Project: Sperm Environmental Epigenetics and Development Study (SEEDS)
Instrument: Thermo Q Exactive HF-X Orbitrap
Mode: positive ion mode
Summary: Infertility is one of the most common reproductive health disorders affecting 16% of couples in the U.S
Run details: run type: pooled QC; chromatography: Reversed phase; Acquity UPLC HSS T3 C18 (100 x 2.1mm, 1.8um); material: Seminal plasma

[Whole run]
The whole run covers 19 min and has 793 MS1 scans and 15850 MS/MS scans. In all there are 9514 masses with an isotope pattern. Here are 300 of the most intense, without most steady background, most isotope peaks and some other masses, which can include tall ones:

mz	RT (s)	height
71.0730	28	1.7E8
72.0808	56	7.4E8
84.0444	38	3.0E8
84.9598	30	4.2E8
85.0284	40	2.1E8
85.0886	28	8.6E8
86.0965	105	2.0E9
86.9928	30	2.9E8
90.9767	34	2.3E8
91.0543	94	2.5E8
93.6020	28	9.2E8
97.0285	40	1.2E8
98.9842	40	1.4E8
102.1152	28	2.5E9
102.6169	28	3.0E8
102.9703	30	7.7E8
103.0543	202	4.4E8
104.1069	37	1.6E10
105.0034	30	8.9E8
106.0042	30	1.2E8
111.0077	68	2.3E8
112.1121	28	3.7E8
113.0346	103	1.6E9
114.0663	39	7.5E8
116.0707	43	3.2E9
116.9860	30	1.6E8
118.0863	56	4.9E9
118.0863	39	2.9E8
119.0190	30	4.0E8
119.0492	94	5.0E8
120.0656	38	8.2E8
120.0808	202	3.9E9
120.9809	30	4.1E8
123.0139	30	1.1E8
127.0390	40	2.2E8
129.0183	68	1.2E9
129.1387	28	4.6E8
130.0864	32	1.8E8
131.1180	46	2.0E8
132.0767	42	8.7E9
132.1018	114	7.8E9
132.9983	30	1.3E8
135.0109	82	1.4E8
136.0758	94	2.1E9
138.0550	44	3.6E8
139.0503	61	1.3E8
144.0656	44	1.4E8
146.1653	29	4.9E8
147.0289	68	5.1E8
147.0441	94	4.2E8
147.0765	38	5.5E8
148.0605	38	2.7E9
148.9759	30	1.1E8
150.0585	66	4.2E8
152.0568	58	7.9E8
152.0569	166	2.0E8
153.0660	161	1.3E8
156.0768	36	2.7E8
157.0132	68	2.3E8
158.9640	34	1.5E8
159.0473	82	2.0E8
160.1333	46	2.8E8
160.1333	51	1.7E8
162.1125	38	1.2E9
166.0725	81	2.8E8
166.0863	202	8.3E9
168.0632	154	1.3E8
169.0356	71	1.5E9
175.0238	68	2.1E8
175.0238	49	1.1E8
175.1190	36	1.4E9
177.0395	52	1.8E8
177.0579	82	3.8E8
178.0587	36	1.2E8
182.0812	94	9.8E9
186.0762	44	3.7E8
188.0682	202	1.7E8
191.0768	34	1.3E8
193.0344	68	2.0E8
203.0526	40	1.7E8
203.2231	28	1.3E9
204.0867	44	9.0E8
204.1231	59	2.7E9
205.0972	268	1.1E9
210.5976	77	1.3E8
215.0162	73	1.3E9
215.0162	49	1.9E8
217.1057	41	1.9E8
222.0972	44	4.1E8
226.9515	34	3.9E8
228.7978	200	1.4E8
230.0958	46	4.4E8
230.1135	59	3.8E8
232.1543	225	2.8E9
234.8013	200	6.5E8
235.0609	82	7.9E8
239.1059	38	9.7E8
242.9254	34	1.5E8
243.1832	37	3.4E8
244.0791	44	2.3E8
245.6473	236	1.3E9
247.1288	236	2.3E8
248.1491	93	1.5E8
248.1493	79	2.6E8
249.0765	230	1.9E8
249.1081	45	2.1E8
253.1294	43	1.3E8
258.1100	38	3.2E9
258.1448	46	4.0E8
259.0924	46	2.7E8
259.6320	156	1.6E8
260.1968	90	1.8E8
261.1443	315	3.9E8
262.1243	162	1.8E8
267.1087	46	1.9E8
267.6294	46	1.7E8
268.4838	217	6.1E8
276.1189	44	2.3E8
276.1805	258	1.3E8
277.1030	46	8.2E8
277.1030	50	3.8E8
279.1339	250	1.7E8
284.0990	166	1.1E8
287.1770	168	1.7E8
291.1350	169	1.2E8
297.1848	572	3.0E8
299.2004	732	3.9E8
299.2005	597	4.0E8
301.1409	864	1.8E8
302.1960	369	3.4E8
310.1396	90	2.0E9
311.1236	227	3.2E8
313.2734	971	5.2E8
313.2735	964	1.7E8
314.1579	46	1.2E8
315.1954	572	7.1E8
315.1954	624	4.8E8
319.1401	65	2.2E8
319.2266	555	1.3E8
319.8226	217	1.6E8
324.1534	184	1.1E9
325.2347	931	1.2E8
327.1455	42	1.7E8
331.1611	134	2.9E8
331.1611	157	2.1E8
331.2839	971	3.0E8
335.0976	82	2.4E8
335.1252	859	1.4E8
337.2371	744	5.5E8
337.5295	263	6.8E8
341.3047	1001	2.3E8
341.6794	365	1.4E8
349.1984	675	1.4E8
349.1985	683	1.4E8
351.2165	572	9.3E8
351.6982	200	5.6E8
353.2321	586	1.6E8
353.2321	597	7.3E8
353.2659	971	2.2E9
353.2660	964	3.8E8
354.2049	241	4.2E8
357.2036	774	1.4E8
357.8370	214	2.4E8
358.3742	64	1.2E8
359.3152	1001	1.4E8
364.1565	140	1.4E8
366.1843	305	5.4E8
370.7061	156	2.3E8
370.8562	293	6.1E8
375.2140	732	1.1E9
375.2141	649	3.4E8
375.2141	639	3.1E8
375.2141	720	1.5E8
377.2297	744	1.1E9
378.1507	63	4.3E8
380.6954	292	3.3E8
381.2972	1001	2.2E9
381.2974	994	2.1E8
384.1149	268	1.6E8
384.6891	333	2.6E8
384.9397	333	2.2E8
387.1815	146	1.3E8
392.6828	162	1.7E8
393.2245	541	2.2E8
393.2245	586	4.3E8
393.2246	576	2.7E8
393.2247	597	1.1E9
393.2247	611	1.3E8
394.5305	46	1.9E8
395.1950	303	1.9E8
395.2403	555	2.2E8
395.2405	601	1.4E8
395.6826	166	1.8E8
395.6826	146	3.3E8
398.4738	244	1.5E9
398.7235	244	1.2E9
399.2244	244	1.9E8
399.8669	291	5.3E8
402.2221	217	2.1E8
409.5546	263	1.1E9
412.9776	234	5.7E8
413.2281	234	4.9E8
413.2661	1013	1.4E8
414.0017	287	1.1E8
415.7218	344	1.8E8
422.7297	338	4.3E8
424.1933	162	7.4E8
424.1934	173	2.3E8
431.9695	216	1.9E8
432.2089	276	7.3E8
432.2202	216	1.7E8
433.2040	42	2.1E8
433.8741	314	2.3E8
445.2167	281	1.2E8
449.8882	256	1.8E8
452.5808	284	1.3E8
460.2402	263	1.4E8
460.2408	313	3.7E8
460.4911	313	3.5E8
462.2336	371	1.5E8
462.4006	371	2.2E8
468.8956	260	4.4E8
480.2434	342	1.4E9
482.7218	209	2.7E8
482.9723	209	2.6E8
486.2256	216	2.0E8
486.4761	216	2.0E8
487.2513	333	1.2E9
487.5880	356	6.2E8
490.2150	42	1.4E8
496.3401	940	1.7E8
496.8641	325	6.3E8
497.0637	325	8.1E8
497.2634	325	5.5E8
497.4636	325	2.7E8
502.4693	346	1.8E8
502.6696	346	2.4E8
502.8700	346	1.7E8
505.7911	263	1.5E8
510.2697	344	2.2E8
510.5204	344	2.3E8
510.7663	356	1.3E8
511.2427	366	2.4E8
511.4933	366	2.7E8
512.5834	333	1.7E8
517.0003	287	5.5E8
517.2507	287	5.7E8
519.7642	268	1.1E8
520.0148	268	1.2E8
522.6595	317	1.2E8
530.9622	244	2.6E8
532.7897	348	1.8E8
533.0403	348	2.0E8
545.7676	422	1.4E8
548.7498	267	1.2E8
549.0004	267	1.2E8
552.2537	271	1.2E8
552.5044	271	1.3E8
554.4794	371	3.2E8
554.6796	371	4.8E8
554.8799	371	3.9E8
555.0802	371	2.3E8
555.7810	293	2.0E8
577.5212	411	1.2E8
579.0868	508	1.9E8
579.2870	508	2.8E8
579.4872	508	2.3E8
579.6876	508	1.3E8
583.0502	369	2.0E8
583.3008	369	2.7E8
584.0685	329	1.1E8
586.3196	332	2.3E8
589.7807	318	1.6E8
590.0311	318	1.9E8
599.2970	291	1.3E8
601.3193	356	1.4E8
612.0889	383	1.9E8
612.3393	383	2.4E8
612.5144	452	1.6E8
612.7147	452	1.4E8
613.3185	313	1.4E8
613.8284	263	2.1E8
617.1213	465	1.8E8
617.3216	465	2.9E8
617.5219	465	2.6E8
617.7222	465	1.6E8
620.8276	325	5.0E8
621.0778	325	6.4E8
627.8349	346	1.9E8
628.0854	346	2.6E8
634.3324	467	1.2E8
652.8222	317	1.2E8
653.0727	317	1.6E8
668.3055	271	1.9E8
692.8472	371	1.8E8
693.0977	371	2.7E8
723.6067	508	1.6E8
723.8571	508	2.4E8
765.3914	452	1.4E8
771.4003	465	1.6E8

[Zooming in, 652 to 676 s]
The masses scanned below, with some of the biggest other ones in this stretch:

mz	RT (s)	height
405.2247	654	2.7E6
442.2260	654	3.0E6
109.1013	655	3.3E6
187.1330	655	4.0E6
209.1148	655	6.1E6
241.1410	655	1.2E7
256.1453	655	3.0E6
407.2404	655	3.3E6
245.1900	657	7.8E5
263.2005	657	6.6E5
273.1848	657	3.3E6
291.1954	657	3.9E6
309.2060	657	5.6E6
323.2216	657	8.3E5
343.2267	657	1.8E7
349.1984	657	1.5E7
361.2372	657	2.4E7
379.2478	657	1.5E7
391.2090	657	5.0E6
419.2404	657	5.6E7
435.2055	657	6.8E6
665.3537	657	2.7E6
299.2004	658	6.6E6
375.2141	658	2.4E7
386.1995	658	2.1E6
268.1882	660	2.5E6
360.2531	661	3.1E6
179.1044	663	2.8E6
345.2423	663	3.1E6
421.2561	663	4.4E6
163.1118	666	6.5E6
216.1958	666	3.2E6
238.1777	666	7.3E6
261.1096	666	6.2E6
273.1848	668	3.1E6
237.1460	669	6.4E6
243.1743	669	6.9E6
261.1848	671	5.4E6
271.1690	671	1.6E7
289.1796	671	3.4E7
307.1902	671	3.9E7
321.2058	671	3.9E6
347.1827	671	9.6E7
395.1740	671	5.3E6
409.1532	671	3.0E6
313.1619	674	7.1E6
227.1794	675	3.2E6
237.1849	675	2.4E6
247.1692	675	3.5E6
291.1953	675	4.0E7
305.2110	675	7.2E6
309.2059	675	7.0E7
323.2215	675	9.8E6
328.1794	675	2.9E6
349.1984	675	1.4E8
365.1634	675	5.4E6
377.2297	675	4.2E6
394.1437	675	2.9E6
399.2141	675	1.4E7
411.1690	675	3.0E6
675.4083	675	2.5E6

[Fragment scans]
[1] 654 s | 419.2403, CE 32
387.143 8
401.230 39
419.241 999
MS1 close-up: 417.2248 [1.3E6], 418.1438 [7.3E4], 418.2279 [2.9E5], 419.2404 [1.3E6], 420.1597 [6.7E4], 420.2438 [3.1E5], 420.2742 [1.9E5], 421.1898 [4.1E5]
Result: Ion C22H36NaO6+, likely [M+Na]+ of C22H36O6; structure open. Likely class: Fatty Acyls.
Possible structures for C22H36O6 [M+Na]+ (probability): 0.05 CC(O)CCC(C)(C)C(O)C=CC1C(O)CC(=O)C1CC=CCCCC(=O)O | 0.05 CCCCCC1(C=CC2C(O)CC(O)C2CC=CCCCC(=O)O)OCCO1 | 0.04 16,16-dimethyl-6-keto Prostaglandin E1, CCCCC(C)(C)C(O)C=CC1C(O)CC(=O)C1CC(=O)CCCCC(=O)O | 0.03 COCCCCC(C)C(O)C=CC1C(O)CC(=O)C1CC=CCCCC(=O)O | 0.83 not listed

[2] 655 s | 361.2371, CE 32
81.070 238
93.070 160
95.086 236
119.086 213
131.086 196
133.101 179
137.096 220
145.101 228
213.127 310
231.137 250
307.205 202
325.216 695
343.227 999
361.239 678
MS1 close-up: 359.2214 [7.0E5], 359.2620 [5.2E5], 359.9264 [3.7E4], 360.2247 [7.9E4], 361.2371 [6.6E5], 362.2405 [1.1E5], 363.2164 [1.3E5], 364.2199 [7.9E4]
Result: Ion formula C22H33O4+; adduct and structure open.

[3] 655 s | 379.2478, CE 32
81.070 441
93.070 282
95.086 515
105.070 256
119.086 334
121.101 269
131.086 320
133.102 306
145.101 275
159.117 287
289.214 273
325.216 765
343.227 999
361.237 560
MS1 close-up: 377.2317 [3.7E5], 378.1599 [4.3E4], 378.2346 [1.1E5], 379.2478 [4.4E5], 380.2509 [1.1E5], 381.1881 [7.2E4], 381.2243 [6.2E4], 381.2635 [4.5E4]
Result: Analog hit: Ciprostene | CCCCCC(O)C=CC1C(O)CC2(C)CC(=CCCCC(=O)O)CC12 | [M+H]+ | delta +13.9793 | +O -H2. Likely C22H34O5, observed as [M+H]+. Treat the relationship as a lead only.

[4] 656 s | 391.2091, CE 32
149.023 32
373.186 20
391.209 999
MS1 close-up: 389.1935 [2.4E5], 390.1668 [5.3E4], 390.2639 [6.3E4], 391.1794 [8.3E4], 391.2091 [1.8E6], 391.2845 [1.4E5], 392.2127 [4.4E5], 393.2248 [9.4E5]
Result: Ion C20H32NaO6+, likely [M+Na]+ of C20H32O6; structure open. This scan alone may not settle the call.

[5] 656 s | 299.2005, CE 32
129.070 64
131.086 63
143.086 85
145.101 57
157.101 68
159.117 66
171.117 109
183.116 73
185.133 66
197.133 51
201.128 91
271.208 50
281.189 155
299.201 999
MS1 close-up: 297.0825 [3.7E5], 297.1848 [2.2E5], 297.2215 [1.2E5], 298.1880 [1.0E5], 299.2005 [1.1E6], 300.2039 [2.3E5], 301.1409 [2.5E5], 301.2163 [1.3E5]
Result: Ion formula C20H27O2+; adduct and structure open.

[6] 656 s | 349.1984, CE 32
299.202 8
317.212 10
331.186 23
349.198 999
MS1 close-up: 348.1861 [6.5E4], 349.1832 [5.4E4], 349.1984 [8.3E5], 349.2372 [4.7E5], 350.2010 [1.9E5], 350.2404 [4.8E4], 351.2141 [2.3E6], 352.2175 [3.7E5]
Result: Ion formula probably C18H30NaO5+. This scan alone may not settle the call.

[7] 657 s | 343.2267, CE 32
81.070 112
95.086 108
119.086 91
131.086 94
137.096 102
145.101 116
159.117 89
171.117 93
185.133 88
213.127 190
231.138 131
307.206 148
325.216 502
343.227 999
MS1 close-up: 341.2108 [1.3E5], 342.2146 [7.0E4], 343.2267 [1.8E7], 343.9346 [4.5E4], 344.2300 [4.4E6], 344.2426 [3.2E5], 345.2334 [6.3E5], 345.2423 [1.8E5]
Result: Elutes with scan 3, and together they fit one molecule, C22H34O5, as [M+H]+ there and [M+H-2H2O]+ here. The ion is then C22H31O3+.

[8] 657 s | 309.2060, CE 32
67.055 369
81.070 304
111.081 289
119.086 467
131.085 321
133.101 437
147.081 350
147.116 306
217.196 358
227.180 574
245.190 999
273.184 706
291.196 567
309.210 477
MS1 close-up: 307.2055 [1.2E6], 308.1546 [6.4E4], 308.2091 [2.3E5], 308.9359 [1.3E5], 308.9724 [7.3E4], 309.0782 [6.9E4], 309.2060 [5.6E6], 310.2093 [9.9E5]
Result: Ion formula C18H29O4+; adduct and structure open.

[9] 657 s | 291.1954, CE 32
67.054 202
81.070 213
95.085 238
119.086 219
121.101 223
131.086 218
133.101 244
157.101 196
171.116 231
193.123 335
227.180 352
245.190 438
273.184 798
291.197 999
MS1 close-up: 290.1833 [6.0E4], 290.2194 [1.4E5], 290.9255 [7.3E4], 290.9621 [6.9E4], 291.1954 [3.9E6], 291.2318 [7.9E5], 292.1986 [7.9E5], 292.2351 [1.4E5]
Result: Neutral losses: H2O to 273.184, CH2O2 to 245.190, CH2O2 + H2O to 227.180. Ion C18H27O3+, likely [M+H]+ of C18H26O3; structure open.

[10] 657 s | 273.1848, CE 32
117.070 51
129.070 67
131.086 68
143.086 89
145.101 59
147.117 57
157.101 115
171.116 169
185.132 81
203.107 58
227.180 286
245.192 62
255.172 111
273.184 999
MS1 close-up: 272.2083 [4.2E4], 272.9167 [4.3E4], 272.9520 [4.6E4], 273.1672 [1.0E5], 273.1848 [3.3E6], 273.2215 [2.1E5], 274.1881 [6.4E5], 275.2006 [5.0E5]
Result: Comes out with scan 8, whose fragments include this mass, so it may be a piece broken off in the ion source. Going by this scan only: Ion formula C18H25O2+; adduct and structure open.

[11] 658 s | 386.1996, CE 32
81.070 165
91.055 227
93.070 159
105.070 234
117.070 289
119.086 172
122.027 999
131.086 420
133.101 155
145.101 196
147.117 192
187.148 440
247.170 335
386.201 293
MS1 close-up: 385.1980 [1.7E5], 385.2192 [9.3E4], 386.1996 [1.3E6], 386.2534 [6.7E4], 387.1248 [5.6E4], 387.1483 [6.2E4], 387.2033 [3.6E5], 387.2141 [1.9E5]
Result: Ion C19H32NO5S+, likely [M+H]+ of C19H31NO5S; structure open.
Possible structures for C19H31NO5S [M+H]+ (probability): 0.13 CC1CCCC=CC2CCCC2C(O)C(SCC(N)C(=O)O)CC(=O)O1 (in silico) | 0.87 not listed

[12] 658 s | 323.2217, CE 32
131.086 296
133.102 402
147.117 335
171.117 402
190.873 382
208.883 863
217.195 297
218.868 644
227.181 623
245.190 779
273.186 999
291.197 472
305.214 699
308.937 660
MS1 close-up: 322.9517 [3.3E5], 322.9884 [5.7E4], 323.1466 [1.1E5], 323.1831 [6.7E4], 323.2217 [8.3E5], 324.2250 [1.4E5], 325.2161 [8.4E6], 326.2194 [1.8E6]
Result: Ion formula C19H31O4+; adduct and structure open.

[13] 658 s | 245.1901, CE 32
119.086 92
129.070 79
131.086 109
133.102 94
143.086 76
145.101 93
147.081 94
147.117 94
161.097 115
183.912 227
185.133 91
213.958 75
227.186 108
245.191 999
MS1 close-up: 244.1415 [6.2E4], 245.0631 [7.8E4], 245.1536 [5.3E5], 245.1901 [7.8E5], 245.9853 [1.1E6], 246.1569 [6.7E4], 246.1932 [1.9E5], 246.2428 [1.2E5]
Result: Elutes with scan 8, whose fragments include this mass, so it may be a piece formed before the scan. Going by this scan only: Ion formula C17H25O+; adduct and structure open. The spectrum may be mixed.

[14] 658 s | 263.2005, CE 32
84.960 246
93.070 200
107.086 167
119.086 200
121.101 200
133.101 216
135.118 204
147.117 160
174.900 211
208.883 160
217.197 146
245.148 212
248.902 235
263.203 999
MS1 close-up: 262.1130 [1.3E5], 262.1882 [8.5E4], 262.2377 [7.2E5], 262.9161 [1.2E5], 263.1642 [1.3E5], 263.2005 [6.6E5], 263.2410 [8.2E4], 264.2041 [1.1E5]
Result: Fragments with one fitting formula: 133.101 C10H13+, 121.101 C9H13+, 119.086 C9H11+, 107.086 C8H11+, 93.070 C7H9+.

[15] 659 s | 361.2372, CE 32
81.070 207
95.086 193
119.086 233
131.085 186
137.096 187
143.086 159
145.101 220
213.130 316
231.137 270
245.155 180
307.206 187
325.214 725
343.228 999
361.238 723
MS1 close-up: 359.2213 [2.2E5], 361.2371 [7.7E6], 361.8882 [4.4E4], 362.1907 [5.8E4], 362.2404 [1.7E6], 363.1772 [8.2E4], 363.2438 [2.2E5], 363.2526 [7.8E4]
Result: Elutes with scan 3, and the two masses fit one molecule, C22H34O5, as [M+H]+ there and [M+H-H2O]+ here. So this ion is probably C22H33O4+.

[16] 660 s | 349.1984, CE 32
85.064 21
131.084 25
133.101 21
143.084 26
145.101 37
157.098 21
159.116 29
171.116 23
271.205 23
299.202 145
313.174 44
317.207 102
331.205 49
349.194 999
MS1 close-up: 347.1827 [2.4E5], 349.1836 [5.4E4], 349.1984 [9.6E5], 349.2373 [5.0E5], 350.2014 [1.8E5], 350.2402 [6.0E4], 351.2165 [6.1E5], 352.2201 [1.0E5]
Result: Fragments with one fitting formula: 133.101 C10H13+.

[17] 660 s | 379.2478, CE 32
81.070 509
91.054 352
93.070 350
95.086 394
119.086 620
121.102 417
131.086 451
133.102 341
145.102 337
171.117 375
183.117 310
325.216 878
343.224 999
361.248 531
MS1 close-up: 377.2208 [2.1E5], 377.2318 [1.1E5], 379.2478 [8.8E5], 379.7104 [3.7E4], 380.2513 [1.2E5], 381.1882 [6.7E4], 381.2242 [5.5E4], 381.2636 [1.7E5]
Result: Neutral losses: 3 H2O to 325.216. Ion formula C22H35O5+; adduct and structure open.

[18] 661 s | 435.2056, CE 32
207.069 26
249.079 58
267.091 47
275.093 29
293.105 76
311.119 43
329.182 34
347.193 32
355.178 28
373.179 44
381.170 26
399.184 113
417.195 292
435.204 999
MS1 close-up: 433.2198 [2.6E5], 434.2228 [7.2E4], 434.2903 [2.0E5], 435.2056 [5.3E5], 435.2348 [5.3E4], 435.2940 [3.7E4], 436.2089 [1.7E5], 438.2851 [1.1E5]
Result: Neutral losses: H2O to 417.195, 2 H2O to 399.184.

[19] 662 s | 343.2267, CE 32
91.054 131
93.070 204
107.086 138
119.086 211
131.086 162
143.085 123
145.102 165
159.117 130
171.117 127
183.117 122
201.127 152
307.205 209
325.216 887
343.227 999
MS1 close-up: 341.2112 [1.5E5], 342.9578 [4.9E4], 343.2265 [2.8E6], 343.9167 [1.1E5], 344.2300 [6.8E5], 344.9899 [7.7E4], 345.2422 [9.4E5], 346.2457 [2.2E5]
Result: Elutes with scan 3, and together they fit one molecule, C22H34O5, as [M+H]+ there and [M+H-2H2O]+ here. That would make the ion C22H31O3+.

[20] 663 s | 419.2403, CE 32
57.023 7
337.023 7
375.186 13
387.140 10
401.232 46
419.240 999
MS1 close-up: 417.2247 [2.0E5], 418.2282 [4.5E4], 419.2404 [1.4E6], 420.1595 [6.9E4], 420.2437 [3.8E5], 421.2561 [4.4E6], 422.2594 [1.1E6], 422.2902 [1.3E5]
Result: Ion formula probably C22H36NaO6+.

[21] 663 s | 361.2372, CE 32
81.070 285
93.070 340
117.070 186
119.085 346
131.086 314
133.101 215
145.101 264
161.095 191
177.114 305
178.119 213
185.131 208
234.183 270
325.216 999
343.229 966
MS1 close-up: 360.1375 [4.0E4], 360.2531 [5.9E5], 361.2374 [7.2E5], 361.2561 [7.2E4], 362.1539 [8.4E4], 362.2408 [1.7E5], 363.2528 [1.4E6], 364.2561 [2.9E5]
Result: Comes out with scan 3, and the two masses fit one molecule, C22H34O5, as [M+H]+ there and [M+H-H2O]+ here. Going by this scan only: Neutral losses: 2 H2O to 325.216. [M+H]+ of C22H32O4, probably Iloprost, CC#CCC(C)C(O)C=CC1C(O)CC2CC(=CCCCC(=O)O)CC21.
Possible structures (probability): 0.78 Iloprost, CC#CCC(C)C(O)C=CC1C(O)CC2CC(=CCCCC(=O)O)CC21 as [M+H]+ | 0.03 CCC#CCC(C)C(O)C=CC1C(O)CC(=O)C1CCCCCCC(=O)O as [M+H-H2O]+ | 0.19 not listed

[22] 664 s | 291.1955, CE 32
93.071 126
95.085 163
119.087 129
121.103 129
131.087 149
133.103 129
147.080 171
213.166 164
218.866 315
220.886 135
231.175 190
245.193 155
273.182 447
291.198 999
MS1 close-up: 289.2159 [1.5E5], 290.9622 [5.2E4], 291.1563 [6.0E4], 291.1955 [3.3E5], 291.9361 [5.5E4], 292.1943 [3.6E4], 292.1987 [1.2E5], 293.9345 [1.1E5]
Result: Neutral losses: C2H4O2 to 231.175. Fragments with one fitting formula: 95.085 C7H11+.

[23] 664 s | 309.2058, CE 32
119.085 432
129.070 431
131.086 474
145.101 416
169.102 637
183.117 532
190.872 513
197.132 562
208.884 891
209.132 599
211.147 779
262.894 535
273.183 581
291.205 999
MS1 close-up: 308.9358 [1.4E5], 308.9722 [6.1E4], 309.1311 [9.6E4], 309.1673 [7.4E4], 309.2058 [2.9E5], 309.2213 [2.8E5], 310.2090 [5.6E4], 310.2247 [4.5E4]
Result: Ion formula probably C18H29O4+. The spectrum may be mixed.

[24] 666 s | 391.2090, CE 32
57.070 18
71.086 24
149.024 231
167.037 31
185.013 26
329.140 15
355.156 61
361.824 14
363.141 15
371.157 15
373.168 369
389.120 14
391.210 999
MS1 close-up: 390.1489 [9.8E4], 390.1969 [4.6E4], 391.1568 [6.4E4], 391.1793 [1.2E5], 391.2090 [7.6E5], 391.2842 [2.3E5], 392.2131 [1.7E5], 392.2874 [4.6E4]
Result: Ion C20H32NaO6+, likely [M+Na]+ of C20H32O6; structure open.

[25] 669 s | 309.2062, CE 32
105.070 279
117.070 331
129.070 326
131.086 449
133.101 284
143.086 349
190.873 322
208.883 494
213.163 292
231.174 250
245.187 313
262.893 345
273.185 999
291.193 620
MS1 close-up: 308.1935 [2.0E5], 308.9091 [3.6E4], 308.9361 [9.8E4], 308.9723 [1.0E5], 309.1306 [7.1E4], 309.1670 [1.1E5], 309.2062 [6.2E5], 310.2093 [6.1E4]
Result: Neutral losses: 2 H2O to 273.185. Fragments with one fitting formula: 133.101 C10H13+, 131.086 C10H11+, 117.070 C9H9+, 105.070 C8H9+.

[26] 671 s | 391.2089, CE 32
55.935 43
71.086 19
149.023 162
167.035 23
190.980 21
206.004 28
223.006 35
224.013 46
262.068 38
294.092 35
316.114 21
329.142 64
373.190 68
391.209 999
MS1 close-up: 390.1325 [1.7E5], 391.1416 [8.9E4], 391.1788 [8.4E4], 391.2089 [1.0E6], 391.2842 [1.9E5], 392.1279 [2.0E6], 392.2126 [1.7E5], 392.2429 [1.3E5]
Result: Ion C20H32NaO6+, likely [M+Na]+ of C20H32O6; structure open.

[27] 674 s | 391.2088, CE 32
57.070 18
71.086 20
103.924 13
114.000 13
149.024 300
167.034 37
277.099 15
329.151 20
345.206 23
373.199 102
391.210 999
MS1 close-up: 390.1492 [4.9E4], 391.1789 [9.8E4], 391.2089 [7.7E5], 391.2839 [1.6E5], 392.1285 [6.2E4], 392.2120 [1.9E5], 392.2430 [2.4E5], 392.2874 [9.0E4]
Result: Neutral losses: H2O to 373.199. Ion C20H32NaO6+, likely [M+Na]+ of C20H32O6; structure open. This scan alone may not settle the call.

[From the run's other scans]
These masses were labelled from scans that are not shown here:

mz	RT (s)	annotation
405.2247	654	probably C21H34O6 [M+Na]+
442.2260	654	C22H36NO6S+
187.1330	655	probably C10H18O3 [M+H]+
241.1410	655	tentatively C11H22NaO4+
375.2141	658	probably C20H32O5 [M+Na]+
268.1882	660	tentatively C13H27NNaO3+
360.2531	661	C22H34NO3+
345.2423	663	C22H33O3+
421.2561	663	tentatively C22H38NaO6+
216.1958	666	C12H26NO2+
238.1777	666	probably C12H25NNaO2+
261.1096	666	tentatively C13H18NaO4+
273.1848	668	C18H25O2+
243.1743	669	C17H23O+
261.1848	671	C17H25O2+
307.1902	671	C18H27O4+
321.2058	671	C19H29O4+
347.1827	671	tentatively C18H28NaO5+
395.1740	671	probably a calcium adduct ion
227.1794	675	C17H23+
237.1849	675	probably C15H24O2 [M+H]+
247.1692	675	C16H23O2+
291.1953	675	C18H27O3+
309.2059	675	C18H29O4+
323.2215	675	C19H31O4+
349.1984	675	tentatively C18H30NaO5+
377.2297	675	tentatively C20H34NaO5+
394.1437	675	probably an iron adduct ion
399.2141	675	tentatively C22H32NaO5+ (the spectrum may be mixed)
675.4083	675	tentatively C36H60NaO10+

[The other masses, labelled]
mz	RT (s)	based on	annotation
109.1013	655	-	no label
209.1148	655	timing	probably [M+Na]+ of the molecule that gives 187.1330 (C10H18O3)
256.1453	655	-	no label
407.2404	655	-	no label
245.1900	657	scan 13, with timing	C17H25O+, probably an in-source fragment of the molecule that gives 309.2060 (C18H29O4+)
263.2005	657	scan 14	no label
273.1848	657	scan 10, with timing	C18H25O2+, probably an in-source fragment of the molecule that gives 309.2060 (C18H29O4+)
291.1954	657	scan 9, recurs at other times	probably C18H26O3 [M+H]+ (perhaps background, or a peak's tail)
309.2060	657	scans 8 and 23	C18H29O4+
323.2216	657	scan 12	C19H31O4+
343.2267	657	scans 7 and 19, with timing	probably [M+H-H2O]+ of the molecule that gives 361.2372 (likely Iloprost)
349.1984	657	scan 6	tentatively C18H30NaO5+
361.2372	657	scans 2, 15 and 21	likely Iloprost, C22H32O4 [M+H]+
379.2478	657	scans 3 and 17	probably C22H34O5 [M+H]+
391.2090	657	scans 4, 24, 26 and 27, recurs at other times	probably C20H32O6 [M+Na]+ (perhaps background, or a peak's tail)
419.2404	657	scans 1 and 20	probably C22H36O6 [M+Na]+
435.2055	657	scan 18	no label
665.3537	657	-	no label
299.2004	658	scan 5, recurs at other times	C20H27O2+ (perhaps background, or a peak's tail)
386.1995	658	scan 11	probably C19H31NO5S [M+H]+
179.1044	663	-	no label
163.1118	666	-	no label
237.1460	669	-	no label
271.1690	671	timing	probably [M+H-2H2O]+ of the molecule that gives 307.1902 (C18H26O4)
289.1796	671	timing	probably [M+H-H2O]+ of the molecule that gives 307.1902 (C18H26O4)
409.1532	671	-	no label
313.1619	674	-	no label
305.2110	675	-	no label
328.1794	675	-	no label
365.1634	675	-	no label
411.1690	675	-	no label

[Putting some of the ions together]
- At 655 s, 2 masses probably come from one molecule, C10H18O3: 187.1330 [M+H]+ and 209.1148 [M+Na]+.
- At 657 s, 2 masses probably come from one molecule, likely Iloprost (C22H32O4): 361.2372 [M+H]+ and 343.2267 [M+H-H2O]+.
- At 671 s, 3 masses probably come from one molecule, C18H26O4: 307.1902 [M+H]+, 289.1796 [M+H-H2O]+ and 271.1690 [M+H-2H2O]+.